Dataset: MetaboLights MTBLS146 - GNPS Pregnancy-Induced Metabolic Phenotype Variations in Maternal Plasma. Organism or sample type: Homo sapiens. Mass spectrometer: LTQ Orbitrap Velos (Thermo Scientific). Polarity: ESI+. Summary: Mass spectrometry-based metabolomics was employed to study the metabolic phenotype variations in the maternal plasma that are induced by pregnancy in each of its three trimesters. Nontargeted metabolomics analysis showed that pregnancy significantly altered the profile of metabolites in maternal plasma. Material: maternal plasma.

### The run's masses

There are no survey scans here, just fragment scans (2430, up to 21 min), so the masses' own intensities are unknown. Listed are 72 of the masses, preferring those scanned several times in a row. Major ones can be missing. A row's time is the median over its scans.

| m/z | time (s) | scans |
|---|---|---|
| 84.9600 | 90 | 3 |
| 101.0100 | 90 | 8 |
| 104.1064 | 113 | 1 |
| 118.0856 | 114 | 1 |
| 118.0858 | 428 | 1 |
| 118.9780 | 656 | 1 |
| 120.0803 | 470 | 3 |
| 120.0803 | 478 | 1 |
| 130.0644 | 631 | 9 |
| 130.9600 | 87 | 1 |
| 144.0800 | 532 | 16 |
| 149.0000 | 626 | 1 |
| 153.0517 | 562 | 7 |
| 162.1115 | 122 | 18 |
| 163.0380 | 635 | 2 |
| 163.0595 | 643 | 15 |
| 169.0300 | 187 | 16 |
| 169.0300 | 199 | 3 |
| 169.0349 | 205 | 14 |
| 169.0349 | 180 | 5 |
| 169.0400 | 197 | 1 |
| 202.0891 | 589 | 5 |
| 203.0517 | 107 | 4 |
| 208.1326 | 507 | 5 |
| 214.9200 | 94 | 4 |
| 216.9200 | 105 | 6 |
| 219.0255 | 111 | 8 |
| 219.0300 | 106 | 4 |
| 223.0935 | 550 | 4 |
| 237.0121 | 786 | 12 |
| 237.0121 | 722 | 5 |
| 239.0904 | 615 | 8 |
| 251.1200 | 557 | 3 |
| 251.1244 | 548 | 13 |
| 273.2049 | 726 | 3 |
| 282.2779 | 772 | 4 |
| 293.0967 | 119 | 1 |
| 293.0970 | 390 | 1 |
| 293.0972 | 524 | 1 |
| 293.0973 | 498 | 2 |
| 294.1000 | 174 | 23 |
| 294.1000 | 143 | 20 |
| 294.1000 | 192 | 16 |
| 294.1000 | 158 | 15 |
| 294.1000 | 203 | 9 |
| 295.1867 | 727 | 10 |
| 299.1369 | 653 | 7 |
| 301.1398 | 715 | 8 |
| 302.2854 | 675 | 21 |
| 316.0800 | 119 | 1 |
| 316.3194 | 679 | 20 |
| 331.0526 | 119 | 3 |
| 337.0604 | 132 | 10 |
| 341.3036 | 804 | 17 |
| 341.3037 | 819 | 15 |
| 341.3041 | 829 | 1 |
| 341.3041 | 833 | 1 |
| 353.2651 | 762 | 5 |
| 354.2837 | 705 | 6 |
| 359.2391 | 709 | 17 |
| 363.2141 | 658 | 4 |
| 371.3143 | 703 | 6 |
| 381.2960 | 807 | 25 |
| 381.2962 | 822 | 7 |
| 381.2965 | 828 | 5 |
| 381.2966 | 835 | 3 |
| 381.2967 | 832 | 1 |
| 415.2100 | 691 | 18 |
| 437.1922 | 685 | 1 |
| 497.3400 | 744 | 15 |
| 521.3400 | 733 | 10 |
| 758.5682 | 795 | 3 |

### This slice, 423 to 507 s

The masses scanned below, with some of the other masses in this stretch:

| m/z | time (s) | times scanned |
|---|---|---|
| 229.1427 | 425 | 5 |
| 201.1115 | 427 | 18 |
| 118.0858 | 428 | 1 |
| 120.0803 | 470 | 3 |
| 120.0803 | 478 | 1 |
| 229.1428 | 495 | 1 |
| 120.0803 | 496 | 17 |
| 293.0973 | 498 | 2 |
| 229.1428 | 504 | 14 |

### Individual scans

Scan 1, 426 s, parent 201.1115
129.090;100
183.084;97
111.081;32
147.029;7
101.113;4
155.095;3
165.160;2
Ion formula probably C10H17O4+. This scan alone may not settle the call.

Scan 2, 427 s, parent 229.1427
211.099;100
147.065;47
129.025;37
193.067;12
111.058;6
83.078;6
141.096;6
Ion formula C12H21O4+; adduct and structure open. This scan alone may not settle the call. Much of the strong signal is not assigned to this ion.

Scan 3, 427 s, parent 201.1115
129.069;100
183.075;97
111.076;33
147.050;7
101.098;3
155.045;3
Ion formula probably C10H17O4+. This scan alone may not settle the call. Much of the strong signal is not assigned to this ion.

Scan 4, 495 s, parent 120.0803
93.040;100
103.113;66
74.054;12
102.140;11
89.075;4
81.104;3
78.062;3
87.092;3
Ion formula probably C8H10N+. This scan alone may not settle the call. Much of the strong signal is not assigned to this ion.

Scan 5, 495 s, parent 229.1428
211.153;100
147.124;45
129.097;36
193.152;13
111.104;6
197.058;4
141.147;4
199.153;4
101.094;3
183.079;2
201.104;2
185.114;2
Ion formula probably C12H21O4+. This scan alone may not settle the call. Much of the strong signal is not assigned to this ion.

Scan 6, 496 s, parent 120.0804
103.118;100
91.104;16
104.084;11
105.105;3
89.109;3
Ion formula probably C8H10N+. This scan alone may not settle the call. Much of the strong signal is not assigned to this ion.

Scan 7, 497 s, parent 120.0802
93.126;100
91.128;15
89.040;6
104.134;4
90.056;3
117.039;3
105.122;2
Ion formula probably C8H10N+. This scan alone may not settle the call. Much of the strong signal is not assigned to this ion.

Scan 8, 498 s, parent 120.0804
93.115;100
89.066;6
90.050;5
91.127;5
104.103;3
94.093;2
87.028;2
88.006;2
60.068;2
Ion formula probably C8H10N+. This scan alone may not settle the call. Much of the strong signal is not assigned to this ion.

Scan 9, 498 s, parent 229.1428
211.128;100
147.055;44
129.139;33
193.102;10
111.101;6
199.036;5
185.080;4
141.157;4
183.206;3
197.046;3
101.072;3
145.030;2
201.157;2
Ion formula probably C12H21O4+. This scan alone may not settle the call. Much of the strong signal is not assigned to this ion.

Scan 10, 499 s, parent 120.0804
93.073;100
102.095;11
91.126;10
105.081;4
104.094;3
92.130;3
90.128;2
Ion formula probably C8H10N+. This scan alone may not settle the call. Much of the strong signal is not assigned to this ion.

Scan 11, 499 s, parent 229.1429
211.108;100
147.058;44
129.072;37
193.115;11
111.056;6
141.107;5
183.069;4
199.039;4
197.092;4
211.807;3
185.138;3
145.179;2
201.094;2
Ion formula C12H21O4+; adduct and structure open. This scan alone may not settle the call. Much of the strong signal is not assigned to this ion.

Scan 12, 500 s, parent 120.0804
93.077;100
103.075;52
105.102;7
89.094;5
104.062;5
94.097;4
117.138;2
Ion formula probably C8H10N+. This scan alone may not settle the call. Much of the strong signal is not assigned to this ion.

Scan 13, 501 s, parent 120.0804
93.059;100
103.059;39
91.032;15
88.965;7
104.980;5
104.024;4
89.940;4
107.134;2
Ion formula probably C8H10N+. This scan alone may not settle the call. Much of the strong signal is not assigned to this ion.

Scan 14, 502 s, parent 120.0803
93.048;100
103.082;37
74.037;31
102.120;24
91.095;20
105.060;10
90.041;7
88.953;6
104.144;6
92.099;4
Ion formula probably C8H10N+. This scan alone may not settle the call. Much of the strong signal is not assigned to this ion.

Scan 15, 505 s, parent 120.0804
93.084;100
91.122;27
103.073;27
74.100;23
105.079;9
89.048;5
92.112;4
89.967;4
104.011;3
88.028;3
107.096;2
Ion formula probably C8H10N+. This scan alone may not settle the call. Much of the strong signal is not assigned to this ion.

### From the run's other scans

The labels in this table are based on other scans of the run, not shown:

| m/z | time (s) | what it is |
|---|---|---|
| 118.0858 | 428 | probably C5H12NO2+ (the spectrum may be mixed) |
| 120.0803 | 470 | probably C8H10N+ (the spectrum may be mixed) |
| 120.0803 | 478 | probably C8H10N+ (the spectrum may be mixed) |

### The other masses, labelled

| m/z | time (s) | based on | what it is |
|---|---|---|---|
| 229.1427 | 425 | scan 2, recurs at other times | probably C12H21O4+ (the spectrum may be mixed) (perhaps background, or a peak's tail) |
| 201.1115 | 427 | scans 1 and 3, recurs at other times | tentatively C10H17O4+ (perhaps background, or a peak's tail) |
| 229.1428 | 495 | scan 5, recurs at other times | tentatively C12H21O4+ (the spectrum may be mixed) (perhaps background, or a peak's tail) |
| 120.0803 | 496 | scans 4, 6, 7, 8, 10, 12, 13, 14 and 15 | tentatively C8H10N+ (the spectrum may be mixed) |
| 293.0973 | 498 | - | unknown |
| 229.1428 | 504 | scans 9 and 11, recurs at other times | tentatively C12H21O4+ (the spectrum may be mixed) (perhaps background, or a peak's tail) |